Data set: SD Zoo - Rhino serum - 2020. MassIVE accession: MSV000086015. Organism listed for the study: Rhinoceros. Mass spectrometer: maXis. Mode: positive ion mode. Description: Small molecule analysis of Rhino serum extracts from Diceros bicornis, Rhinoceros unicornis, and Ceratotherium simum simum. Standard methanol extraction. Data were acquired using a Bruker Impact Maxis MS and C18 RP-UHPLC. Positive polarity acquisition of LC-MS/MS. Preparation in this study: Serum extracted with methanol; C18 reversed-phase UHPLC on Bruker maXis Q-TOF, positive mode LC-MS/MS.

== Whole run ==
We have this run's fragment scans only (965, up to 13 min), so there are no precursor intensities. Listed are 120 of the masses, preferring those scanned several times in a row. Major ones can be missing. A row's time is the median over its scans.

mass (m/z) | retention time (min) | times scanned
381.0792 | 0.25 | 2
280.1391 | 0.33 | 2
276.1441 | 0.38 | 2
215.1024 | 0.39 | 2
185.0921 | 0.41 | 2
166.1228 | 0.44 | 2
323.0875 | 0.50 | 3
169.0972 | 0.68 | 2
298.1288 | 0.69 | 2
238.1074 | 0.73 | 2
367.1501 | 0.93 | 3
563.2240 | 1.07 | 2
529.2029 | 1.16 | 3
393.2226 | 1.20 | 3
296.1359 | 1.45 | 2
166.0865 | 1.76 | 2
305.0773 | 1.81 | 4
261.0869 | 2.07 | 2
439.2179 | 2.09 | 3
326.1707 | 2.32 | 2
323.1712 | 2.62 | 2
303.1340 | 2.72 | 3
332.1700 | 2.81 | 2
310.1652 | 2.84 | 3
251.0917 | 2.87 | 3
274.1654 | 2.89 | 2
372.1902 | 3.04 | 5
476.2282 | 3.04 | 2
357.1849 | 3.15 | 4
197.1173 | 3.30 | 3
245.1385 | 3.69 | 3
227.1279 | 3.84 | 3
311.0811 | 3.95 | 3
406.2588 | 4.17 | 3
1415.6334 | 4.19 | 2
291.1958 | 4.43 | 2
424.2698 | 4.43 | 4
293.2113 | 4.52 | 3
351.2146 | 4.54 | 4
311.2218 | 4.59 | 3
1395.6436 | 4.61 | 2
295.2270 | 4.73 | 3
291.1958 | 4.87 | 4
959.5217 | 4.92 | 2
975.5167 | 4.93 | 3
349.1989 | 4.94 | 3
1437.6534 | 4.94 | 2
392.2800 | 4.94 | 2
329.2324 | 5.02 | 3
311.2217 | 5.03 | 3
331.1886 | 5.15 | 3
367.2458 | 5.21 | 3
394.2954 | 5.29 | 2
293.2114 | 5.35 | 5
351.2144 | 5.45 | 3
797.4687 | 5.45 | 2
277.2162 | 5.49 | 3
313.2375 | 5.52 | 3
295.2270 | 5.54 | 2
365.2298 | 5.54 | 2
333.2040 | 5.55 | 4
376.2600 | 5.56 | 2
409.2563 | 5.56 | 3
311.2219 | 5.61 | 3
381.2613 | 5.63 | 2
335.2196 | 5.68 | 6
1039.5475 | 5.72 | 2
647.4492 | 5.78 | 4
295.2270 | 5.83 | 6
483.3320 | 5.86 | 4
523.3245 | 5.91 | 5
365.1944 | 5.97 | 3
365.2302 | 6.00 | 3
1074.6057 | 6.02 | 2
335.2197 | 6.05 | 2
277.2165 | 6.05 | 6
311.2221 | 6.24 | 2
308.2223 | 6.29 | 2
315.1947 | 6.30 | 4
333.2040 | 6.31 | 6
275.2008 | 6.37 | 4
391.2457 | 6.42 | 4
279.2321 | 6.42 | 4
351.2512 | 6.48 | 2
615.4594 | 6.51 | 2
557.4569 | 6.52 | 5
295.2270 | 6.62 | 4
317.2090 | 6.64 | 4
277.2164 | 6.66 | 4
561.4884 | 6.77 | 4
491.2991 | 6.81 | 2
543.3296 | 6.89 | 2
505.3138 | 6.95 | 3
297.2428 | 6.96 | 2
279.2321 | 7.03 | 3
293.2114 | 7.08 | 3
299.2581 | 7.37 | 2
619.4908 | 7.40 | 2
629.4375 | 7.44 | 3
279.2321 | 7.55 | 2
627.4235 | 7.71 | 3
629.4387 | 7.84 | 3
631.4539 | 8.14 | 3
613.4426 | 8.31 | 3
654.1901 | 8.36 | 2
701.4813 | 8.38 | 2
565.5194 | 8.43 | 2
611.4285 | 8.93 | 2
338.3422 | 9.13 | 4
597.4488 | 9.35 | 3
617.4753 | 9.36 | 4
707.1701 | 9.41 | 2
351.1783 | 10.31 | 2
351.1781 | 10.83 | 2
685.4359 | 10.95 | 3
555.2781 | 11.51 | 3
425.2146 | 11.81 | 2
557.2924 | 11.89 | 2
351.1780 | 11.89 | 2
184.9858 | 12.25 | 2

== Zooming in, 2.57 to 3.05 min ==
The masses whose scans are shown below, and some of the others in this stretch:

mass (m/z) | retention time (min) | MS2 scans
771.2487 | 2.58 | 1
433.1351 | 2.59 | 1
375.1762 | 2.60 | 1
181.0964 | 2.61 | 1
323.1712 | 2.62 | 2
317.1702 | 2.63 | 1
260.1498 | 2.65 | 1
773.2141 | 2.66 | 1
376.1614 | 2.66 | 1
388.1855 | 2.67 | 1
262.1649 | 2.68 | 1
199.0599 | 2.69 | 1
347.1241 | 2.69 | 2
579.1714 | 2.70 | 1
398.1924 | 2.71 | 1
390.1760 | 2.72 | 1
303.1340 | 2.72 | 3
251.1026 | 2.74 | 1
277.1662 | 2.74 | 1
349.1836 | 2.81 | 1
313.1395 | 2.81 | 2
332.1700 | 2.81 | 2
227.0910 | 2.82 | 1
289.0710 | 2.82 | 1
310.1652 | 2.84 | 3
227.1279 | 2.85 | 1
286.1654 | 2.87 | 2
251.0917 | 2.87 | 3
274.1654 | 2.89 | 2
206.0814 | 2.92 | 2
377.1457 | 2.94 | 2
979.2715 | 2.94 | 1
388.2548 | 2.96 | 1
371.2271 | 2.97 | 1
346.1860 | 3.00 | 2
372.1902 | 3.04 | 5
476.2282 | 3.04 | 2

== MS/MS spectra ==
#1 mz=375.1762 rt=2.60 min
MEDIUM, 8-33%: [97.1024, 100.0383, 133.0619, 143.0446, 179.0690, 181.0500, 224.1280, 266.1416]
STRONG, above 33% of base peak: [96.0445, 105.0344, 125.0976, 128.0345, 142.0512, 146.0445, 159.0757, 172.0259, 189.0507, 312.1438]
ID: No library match. No formula scored well. By mass alone: 128.0345 C5H6NO3+, 96.0445 C5H6NO+.

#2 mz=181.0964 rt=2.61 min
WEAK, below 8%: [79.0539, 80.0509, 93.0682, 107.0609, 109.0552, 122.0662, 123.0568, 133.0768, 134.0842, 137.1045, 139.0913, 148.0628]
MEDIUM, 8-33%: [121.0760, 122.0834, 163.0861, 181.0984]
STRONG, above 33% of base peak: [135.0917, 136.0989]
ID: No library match. No formula scored well. Neutral losses: H2O to 163.0861, CH2O2 to 135.0917, C2H4O2 to 121.0760. By mass alone: 135.0917 C8H11N2+, 121.0760 C7H9N2+, 107.0609 C6H7N2+.

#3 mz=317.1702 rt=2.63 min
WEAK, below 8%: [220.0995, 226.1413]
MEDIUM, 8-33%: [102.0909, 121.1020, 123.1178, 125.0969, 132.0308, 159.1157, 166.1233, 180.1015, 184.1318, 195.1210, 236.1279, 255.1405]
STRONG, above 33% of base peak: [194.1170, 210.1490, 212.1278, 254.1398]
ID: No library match. No formula scored well. By mass alone: 166.1233 C10H16NO+, 125.0969 C8H13O+, 121.1020 C9H13+.

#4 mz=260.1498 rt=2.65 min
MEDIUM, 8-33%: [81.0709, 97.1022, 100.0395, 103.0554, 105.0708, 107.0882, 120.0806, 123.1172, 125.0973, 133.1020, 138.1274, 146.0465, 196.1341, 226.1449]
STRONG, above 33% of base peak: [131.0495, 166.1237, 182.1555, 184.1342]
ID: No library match. No formula scored well. Neutral losses: CH2O2 + H2O to 196.1341. By mass alone: 146.0465 C6H4N5+, 123.1172 C9H15+, 100.0395 C4H6NO2+.

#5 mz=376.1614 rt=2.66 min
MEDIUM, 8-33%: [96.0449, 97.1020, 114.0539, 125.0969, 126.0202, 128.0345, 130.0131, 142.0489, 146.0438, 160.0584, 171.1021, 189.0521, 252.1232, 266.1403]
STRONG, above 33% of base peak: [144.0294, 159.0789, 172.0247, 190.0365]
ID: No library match. No formula scored well. By mass alone: 172.0247 C6H6NO5+, 171.1021 C9H15O3+, 144.0294 C5H6NO4+, 128.0345 C5H6NO3+, 125.0969 C8H13O+, 96.0449 C5H6NO+.

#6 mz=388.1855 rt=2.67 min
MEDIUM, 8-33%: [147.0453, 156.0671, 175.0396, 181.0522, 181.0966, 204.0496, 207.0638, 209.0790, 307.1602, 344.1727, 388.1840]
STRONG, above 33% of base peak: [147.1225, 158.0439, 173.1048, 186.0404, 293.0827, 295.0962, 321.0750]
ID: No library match. No formula scored well.

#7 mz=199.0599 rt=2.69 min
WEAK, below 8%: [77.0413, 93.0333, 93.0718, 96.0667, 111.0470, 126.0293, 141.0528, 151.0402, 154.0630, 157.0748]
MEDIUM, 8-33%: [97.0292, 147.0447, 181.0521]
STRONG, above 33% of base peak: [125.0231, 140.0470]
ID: [M+H]+ of C9H10O5, probably Syringic acid, COc1cc(C(=O)O)cc(OC)c1O. Class: Benzene and substituted derivatives.
Peak assignments:
93.0333 C6H5O+
97.0292 C5H5O2+
125.0231 C6H5O3+ (C3H6O2 lost)
140.0470 C7H8O3+•
151.0402 C8H7O3+ (CH4O2 lost)
Possible structures for C9H10O5 [M+H]+ (probability):
Syringic acid, COc1cc(C(=O)O)cc(OC)c1O, p=71%
other, p=29%

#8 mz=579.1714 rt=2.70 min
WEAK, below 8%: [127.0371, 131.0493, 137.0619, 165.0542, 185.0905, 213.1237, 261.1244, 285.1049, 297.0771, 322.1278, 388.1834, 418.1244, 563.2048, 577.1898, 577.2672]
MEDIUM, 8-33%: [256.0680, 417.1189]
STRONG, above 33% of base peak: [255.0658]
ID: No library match. No formula scored well. Neutral losses: C6H10O5 to 417.1189, C12H20O10 to 255.0658.

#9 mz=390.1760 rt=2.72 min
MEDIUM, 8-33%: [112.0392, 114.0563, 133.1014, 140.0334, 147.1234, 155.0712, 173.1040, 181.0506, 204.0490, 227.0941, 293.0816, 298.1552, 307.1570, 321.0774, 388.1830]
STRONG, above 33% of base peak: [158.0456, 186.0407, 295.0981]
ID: Ion formula probably C17H28NO9+.

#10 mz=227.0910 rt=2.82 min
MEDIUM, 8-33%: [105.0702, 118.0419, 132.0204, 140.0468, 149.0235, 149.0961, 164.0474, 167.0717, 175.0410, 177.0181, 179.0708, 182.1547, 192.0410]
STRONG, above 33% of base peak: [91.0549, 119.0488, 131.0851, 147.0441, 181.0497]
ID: Ion formula probably C11H15O5+. The call may need more than this one scan.
Peak assignments:
91.0549 C7H7+
105.0702 C8H9+
118.0419 C8H6O+•
119.0488 C8H7O+
131.0851 C10H11+ (CH4O5 lost)
140.0468 C7H8O3+•
147.0441 C9H7O2+
149.0235 C8H5O3+
149.0961 C10H13O+ (CH2O4 lost)
164.0474 C9H8O3+•
167.0717 C9H11O3+ (C2H4O2 lost)
179.0708 C10H11O3+ (CH4O2 lost)
181.0497 C9H9O4+ (C2H6O lost)
Possible structures for C11H14O5 [M+H]+ (probability):
COc1cc(C(=O)CCO)cc(OC)c1O, p=31%
other, p=69%

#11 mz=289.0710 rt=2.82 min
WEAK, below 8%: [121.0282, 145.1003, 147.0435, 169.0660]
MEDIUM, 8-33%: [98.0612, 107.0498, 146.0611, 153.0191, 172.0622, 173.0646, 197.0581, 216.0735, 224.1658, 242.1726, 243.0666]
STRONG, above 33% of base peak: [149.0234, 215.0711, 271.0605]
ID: Tentatively Dihydrokaempferol, O=C1c2c(O)cc(O)cc2OC(c2ccc(O)cc2)C1O or a related isomer (C15H12O6, [M+H]+).
Peak assignments:
107.0498 C7H7O+
121.0282 C7H5O2+
147.0435 C9H7O2+
149.0234 C8H5O3+
153.0191 C7H5O4+
169.0660 C12H9O+
215.0711 C13H11O3+ (C2H2O3 lost)
243.0666 C14H11O4+ (CH2O2 lost)
271.0605 C15H11O5+ (H2O lost)

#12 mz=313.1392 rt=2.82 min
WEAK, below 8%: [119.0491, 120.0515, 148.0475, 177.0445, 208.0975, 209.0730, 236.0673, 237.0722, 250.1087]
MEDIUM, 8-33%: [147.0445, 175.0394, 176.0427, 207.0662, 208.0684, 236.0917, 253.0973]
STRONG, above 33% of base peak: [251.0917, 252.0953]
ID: Composition C14H21N2O6+; not identified further. A better scan would help confirm this. Much of the strong signal is not assigned to this ion.

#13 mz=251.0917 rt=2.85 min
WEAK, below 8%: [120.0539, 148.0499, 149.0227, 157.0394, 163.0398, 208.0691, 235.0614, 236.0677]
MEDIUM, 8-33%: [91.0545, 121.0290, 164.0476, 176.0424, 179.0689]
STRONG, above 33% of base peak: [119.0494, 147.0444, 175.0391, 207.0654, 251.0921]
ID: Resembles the [M+H]+ spectrum of Sinapic acid (COc1cc(C=CC(=O)O)cc(OC)c1O, m/z 225.0757); the precursor differs by +C2H2. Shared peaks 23, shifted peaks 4. That gives C13H14O5 ([M+H]+). The formula is firmer than the structure.
Peak assignments:
119.0494 C8H7O+
121.0290 C7H5O2+
147.0444 C9H7O2+
163.0398 C9H7O3+ (C4H8O2 lost)
164.0476 C9H8O3+•
175.0391 C10H7O3+ (C3H8O2 lost)
207.0654 C11H11O4+ (C2H4O lost)
251.0921 C13H15O5+ precursor

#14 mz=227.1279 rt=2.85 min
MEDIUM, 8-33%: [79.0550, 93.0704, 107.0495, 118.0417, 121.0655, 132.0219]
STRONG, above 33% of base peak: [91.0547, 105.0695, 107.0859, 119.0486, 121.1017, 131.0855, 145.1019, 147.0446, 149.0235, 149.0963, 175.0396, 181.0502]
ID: Composition C12H19O4+; not identified further. This ion alone may not settle the call.
Peak assignments:
79.0550 C6H7+
91.0547 C7H7+
93.0704 C7H9+
105.0695 C8H9+
107.0495 C7H7O+
107.0859 C8H11+
118.0417 C8H6O+•
119.0486 C8H7O+
121.0655 C8H9O+
121.1017 C9H13+
131.0855 C10H11+
145.1019 C11H13+
147.0446 C9H7O2+
149.0963 C10H13O+ (C2H6O3 lost)

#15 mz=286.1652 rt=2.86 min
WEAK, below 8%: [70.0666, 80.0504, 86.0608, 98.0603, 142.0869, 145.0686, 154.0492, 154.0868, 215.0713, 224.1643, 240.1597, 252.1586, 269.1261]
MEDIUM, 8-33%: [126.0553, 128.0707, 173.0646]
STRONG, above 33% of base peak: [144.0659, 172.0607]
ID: Ion formula probably C14H24NO5+.
Peak assignments:
98.0603 C5H8NO+
126.0553 C6H8NO2+
128.0707 C6H10NO2+
142.0869 C7H12NO2+
144.0659 C6H10NO3+
172.0607 C7H10NO4+
240.1597 C13H22NO3+ (CH2O2 lost)

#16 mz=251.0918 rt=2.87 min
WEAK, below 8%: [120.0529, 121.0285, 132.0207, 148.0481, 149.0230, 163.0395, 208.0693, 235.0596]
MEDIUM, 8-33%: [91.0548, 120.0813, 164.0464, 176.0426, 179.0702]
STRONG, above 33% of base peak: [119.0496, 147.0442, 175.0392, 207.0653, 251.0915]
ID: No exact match. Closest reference: Sinapic acid, COc1cc(C=CC(=O)O)cc(OC)c1O ([M+H]+ 225.0757), shifted by +26.0157 (+C2H2). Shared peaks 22, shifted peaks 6. Formula C13H14O5, [M+H]+. Most simply C2H2 more (two carbons and a double bond), position undetermined. The link is tentative.
Peak assignments:
119.0496 C8H7O+
121.0285 C7H5O2+
147.0442 C9H7O2+
149.0230 C8H5O3+
164.0464 C9H8O3+•
175.0392 C10H7O3+ (C3H8O2 lost)
179.0702 C10H11O3+ (C3H4O2 lost)
207.0653 C11H11O4+ (C2H4O lost)
251.0915 C13H15O5+ precursor

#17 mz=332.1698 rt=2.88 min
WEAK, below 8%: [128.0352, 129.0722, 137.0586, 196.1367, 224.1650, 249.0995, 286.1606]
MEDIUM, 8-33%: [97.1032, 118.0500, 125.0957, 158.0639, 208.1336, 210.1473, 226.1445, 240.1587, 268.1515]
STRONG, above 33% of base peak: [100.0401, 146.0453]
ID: Ion formula probably C15H26NO7+. A better scan would help confirm this.
Peak assignments:
100.0401 C4H6NO2+
118.0500 C4H8NO3+
125.0957 C8H13O+
128.0352 C5H6NO3+
146.0453 C5H8NO4+
208.1336 C12H18NO2+
224.1650 C13H22NO2+
226.1445 C12H20NO3+

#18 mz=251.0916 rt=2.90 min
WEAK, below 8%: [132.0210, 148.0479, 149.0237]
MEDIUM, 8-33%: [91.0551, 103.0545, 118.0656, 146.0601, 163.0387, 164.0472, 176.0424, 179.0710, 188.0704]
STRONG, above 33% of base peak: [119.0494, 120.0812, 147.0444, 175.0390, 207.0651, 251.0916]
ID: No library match. No formula scored well. Neutral losses: C5H8O4 to 119.0494. By mass alone: 146.0601 C9H8NO+, 120.0812 C8H10N+, 118.0656 C8H8N+, 103.0545 C8H7+.

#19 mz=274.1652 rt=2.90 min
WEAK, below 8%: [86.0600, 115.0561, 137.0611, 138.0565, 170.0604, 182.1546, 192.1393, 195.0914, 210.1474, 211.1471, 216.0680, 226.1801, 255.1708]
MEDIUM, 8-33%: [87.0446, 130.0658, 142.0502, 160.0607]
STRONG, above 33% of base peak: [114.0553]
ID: Composition C13H24NO5+; not identified further.
Peak assignments:
86.0600 C4H8NO+
87.0446 C4H7O2+
114.0553 C5H8NO2+
130.0658 C9H8N+
137.0611 C8H9O2+
142.0502 C6H8NO3+
160.0607 C6H10NO4+
182.1546 C11H20NO+ (C2H4O4 lost)
192.1393 C12H18NO+

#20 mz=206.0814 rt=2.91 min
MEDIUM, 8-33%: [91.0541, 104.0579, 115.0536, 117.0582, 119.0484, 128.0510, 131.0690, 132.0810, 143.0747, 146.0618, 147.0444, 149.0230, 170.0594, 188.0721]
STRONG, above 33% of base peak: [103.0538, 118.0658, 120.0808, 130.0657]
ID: Composition C11H12NO3+; not identified further.
Peak assignments:
91.0541 C7H7+
103.0538 C8H7+
115.0536 C9H7+ (C2H5NO3 lost)
117.0582 C8H7N+•
118.0658 C8H8N+ (C3H4O3 lost)
120.0808 C8H10N+ (C3H2O3 lost)
130.0657 C9H8N+ (C2H4O3 lost)
132.0810 C9H10N+ (C2H2O3 lost)
147.0444 C9H7O2+ (C2H5NO lost)
149.0230 C8H5O3+ (C3H7N lost)
Possible structures for C11H11NO3 [M+H]+ (probability):
Indolelactic acid, O=C(O)C(O)Cc1c[nH]c2ccccc12, p=28%
other, p=72%

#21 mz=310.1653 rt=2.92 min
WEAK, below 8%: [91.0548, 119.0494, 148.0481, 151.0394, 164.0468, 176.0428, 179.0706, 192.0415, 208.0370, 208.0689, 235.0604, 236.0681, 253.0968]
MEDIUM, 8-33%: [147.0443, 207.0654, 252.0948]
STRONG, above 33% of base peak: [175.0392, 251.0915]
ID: Level 2: Sinapine | C16H24NO5 | [M]+ | COc1cc(C=CC(=O)OCC[N+](C)(C)C)cc(OC)c1O Regioisomers cannot be ruled out by MS2. Compound class: Cinnamic acids and derivatives.
Peak assignments:
119.0494 C8H7O+
147.0443 C9H7O2+ coumaroyl acylium
151.0394 C8H7O3+
179.0706 C10H11O3+ (*C=Cc1cc(OC)c(O)c(OC)c1)
207.0654 C11H11O4+ (*C(=O)C=Cc1cc(OC)c(O)c(OC)c1)
251.0915 C13H15O5+ (*CCOC(=O)C=Cc1cc(OC)c(O)c(OC)c1)

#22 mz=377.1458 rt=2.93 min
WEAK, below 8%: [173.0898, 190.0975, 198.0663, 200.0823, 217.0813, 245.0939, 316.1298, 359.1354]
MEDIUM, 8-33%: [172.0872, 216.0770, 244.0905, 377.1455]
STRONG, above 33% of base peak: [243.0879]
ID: Putatively Riboflavin (C17H20N4O6, [M+H]+): Cc1cc2nc3c(=O)[nH]c(=O)nc-3n(CC(O)C(O)C(O)CO)c2cc1C.
Peak assignments:
172.0872 C10H10N3+
198.0663 C11H8N3O+
200.0823 C11H10N3O+
316.1298 C16H18N3O4+ (CH3NO2 lost)
359.1354 C17H19N4O5+ (H2O lost)
377.1455 C17H21N4O6+ precursor

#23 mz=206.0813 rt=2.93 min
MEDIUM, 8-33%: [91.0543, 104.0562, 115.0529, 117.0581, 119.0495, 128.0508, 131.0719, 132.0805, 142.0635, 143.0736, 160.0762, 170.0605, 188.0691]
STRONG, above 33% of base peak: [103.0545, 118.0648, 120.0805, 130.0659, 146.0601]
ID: [M+H]+ of C11H11NO3, probably Indolelactic acid, O=C(O)C(O)Cc1c[nH]c2ccccc12. Class: Indoles and derivatives.
Peak assignments:
91.0543 C7H7+
103.0545 C8H7+
117.0581 C8H7N+•
118.0648 C8H8N+ (*c1c[nH]c2ccccc12)
119.0495 C8H7O+ (C3H5NO2 lost)
120.0805 C8H10N+ (C3H2O3 lost)
128.0508 C9H6N+ (C2H6O3 lost)
130.0659 C9H8N+ indolylmethyl (quinolinium)
132.0805 C9H10N+ (*Cc1c[nH]c2ccccc12)
143.0736 C10H9N+•
146.0601 C9H8NO+ (C2H4O2 lost)
160.0762 C10H10NO+ (CH2O2 lost)
170.0605 C11H8NO+ (2 H2O lost)
Possible structures for C11H11NO3 [M+H]+ (probability):
Indolelactic acid, O=C(O)C(O)Cc1c[nH]c2ccccc12, p=83%
other, p=17%

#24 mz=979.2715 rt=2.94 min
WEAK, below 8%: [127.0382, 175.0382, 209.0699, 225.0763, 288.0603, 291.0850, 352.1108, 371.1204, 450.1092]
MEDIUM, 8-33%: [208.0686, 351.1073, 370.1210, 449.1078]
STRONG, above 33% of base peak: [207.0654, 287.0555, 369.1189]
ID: Tentatively COc1cc(C=CC(=O)OC2C(OC3C(Oc4c(-c5ccc(O)cc5)oc5cc(OC6OC(CO)C(O)C(O)C6O)cc(O)c5c4=O)OC(CO)C(O)C3O)OC(CO)C(O)C2O)cc(OC)c1O or a related isomer (C44H50O25, [M+H]+). Class: Flavonoids.
Peak assignments:
207.0654 C11H11O4+
287.0555 C15H11O6+
369.1189 C17H21O9+
449.1078 C21H21O11+
Possible structures for C44H50O25 [M+H]+ (probability):
COc1cc(C=CC(=O)OC2C(OC3C(Oc4c(-c5ccc(O)cc5)oc5cc(OC6OC(CO)C(O)C(O)C6O)cc(O)c5c4=O)OC(CO)C(O)C3O)OC(CO)C(O)C2O)cc(OC)c1O, p=11%
COc1cc(C=CC(=O)OC2C(Oc3c(-c4ccc(O)cc4)oc4cc(OC5OC(CO)C(O)C(O)C5OC5OC(CO)C(O)C(O)C5O)cc(O)c4c3=O)OC(CO)C(O)C2O)cc(OC)c1O, p=10%
COc1cc(C=CC(=O)OCC2OC(OC3C(Oc4c(-c5ccc(O)cc5)oc5cc(OC6OC(CO)C(O)C(O)C6O)cc(O)c5c4=O)OC(CO)C(O)C3O)C(O)C(O)C2O)cc(OC)c1O, p=4%
other, p=75%

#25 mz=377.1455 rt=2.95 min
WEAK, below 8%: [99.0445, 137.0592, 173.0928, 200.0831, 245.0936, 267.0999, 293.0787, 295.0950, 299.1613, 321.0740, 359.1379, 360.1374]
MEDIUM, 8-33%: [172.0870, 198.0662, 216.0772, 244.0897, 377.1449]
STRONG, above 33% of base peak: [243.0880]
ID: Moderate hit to Riboflavin, Cc1cc2nc3c(=O)[nH]c(=O)nc-3n(CC(O)C(O)C(O)CO)c2cc1C; C17H20N4O6 as [M+H]+. The formula is firmer than the structure.
Peak assignments:
99.0445 C5H7O2+
172.0870 C10H10N3+
198.0662 C11H8N3O+
200.0831 C11H10N3O+
216.0772 C11H10N3O2+
243.0880 C12H11N4O2+
377.1449 C17H21N4O6+ precursor

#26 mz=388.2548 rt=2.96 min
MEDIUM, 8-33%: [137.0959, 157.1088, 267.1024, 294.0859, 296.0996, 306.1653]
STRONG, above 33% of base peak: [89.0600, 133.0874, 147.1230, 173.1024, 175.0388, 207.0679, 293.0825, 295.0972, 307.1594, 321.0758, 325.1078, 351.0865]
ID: Ion formula probably C16H38NO9+. A better scan would help confirm this. Much of the strong signal is not assigned to this ion.

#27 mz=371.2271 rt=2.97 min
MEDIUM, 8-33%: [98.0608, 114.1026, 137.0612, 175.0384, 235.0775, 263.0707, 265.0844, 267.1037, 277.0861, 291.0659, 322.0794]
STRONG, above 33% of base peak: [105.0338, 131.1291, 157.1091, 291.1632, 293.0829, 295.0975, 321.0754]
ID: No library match. No formula scored well. By mass alone: 157.1091 C6H13N4O+, 131.1291 C5H15N4+, 114.1026 C5H12N3+.

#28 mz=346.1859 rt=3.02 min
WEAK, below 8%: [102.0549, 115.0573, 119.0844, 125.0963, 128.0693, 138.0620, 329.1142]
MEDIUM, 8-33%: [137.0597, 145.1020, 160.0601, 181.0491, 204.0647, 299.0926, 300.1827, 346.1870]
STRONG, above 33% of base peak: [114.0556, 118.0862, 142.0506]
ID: Ion formula probably C16H28NO7+.
Peak assignments:
102.0549 C4H8NO2+
114.0556 C5H8NO2+
118.0862 C5H12NO2+
125.0963 C8H13O+
137.0597 C8H9O2+
142.0506 C6H8NO3+
145.1020 C11H13+
160.0601 C6H10NO4+
181.0491 C9H9O4+
346.1870 C16H28NO7+ precursor

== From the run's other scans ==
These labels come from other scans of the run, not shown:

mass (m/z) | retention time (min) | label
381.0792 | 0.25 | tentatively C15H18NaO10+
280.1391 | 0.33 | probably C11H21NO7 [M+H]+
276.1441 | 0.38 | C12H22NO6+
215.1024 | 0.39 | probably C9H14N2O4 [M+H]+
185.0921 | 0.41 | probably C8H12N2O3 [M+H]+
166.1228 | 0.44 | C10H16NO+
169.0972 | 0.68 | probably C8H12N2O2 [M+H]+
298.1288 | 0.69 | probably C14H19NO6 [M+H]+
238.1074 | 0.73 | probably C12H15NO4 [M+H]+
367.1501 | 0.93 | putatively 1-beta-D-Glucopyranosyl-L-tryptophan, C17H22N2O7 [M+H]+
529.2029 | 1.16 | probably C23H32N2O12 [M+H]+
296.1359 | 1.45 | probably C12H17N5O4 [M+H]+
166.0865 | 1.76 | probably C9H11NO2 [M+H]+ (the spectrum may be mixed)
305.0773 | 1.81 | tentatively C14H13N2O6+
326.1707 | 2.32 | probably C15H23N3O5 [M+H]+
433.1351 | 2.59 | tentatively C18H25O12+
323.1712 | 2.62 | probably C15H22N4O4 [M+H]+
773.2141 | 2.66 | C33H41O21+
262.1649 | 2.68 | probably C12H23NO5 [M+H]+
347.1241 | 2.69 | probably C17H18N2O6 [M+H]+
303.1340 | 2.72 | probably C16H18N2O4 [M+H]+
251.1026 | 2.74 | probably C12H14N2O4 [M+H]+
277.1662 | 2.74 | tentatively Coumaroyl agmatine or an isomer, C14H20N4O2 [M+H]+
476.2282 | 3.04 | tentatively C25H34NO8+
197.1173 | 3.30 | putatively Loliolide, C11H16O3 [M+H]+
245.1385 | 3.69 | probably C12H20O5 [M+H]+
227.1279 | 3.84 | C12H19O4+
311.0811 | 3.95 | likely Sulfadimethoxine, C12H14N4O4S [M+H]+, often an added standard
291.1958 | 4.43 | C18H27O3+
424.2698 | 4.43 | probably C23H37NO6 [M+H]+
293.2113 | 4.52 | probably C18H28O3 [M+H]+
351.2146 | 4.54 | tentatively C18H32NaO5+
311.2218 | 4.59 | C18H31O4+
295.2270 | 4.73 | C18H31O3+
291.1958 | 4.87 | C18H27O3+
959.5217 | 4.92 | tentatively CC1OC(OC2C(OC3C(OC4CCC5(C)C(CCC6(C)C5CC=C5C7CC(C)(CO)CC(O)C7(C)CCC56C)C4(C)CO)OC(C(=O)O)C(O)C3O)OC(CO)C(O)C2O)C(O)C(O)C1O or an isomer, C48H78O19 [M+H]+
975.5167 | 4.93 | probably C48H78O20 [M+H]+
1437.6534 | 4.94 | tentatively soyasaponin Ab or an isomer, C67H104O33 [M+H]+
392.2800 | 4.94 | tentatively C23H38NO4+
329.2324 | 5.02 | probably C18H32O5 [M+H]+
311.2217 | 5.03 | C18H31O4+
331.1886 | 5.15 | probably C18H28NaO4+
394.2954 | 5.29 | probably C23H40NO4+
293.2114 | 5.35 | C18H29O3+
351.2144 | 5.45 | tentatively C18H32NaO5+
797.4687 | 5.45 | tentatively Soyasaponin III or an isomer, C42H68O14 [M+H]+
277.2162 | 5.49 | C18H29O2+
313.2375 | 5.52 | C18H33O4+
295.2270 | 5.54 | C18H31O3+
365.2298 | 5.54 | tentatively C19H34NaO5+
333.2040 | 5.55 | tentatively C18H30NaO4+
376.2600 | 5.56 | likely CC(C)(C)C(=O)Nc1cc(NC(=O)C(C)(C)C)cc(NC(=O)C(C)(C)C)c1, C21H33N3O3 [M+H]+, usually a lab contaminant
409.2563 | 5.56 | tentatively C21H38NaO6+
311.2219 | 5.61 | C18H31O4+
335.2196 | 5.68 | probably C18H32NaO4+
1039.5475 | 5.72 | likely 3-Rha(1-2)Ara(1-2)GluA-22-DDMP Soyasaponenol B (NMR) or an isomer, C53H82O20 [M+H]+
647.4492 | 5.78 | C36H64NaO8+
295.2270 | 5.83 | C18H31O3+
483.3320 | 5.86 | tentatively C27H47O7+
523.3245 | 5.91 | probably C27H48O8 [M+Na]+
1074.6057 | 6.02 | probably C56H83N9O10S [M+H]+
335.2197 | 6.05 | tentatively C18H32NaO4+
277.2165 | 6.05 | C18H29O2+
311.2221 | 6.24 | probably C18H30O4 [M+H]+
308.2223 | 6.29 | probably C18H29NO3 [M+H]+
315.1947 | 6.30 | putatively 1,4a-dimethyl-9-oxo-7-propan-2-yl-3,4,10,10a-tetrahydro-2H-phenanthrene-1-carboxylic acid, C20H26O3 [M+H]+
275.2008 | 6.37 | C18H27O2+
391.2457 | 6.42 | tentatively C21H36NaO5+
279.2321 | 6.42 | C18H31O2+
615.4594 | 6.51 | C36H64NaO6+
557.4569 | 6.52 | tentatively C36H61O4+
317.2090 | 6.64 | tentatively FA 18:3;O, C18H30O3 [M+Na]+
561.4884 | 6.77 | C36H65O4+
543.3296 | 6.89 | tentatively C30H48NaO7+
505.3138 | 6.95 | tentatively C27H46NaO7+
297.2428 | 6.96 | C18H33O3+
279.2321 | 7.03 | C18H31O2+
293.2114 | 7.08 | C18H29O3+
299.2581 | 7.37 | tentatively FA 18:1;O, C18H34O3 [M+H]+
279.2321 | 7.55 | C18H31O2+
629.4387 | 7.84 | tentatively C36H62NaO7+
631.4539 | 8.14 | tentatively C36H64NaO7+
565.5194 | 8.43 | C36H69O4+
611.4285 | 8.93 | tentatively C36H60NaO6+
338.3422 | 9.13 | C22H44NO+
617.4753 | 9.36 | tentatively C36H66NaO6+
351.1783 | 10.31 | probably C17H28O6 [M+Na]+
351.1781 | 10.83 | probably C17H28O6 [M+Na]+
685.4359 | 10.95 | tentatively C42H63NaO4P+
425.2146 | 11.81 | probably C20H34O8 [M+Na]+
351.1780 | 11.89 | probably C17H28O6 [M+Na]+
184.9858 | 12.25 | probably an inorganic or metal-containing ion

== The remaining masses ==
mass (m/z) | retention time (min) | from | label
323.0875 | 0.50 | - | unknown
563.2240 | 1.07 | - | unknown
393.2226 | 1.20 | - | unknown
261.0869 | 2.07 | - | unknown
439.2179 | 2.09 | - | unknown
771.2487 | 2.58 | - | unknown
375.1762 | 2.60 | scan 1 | unknown
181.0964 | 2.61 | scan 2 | unknown
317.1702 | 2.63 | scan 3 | unknown
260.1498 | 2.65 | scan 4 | unknown
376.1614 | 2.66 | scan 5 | unknown
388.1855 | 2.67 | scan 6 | unknown
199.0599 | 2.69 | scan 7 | likely Syringic acid, C9H10O5 [M+H]+
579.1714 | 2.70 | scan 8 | unknown
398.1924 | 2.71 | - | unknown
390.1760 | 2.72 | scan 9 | tentatively C17H28NO9+
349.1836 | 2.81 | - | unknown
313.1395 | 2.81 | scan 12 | probably C14H21N2O6+ (the spectrum may be mixed)
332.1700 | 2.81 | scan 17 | tentatively C15H26NO7+
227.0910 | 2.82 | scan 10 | tentatively C11H15O5+
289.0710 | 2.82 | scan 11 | tentatively Dihydrokaempferol or an isomer, C15H12O6 [M+H]+
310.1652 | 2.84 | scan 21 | putatively Sinapine, C16H24NO5 [M]+
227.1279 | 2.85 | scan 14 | probably C12H19O4+
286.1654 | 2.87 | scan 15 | tentatively C14H24NO5+
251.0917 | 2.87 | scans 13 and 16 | probably C13H14O5 [M+H]+
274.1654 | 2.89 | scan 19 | C13H24NO5+
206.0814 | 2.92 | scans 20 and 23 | likely Indolelactic acid, C11H11NO3 [M+H]+
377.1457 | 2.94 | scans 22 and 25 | putatively Riboflavin, C17H20N4O6 [M+H]+
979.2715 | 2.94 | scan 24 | tentatively COc1cc(C=CC(=O)OC2C(OC3C(Oc4c(-c5ccc(O)cc5)oc5cc(OC6OC(CO)C(O)C(O)C6O)cc(O)c5c4=O)OC(CO)C(O)C3O)OC(CO)C(O)C2O)cc(OC)c1O or an isomer, C44H50O25 [M+H]+
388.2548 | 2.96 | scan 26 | tentatively C16H38NO9+ (the spectrum may be mixed)
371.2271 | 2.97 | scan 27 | unknown
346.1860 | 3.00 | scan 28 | tentatively C16H28NO7+
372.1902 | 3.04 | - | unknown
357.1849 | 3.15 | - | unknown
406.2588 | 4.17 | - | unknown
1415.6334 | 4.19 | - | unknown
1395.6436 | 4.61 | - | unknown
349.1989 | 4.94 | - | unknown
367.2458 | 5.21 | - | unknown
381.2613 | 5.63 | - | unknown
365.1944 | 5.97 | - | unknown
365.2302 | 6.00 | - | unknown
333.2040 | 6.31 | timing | probably [M+Na]+ of the molecule that gives 311.2221 (C18H30O4)
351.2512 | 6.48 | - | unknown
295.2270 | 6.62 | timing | probably [M+H]+ of the molecule that gives 317.2090 (tentatively FA 18:3;O)
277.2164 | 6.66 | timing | probably [M+H-H2O]+ of the molecule that gives 317.2090 (tentatively FA 18:3;O)
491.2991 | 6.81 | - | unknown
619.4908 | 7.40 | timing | probably [2M+Na]+ of the molecule that gives 299.2581 (tentatively FA 18:1;O)
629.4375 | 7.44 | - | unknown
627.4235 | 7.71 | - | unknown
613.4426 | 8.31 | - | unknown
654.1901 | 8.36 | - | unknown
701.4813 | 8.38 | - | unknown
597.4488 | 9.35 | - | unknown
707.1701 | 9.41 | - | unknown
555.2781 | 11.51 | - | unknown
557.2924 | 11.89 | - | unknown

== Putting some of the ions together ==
- At 6.24 min, 2 masses probably come from one molecule, C18H30O4: 311.2221 [M+H]+ and 333.2040 [M+Na]+.
- At 6.64 min, 3 masses probably come from one molecule, tentatively FA 18:3;O (C18H30O3): 317.2090 [M+Na]+, 295.2270 [M+H]+ and 277.2164 [M+H-H2O]+.
- At 7.37 min, 2 masses probably come from one molecule, tentatively FA 18:1;O (C18H34O3): 299.2581 [M+H]+ and 619.4908 [2M+Na]+.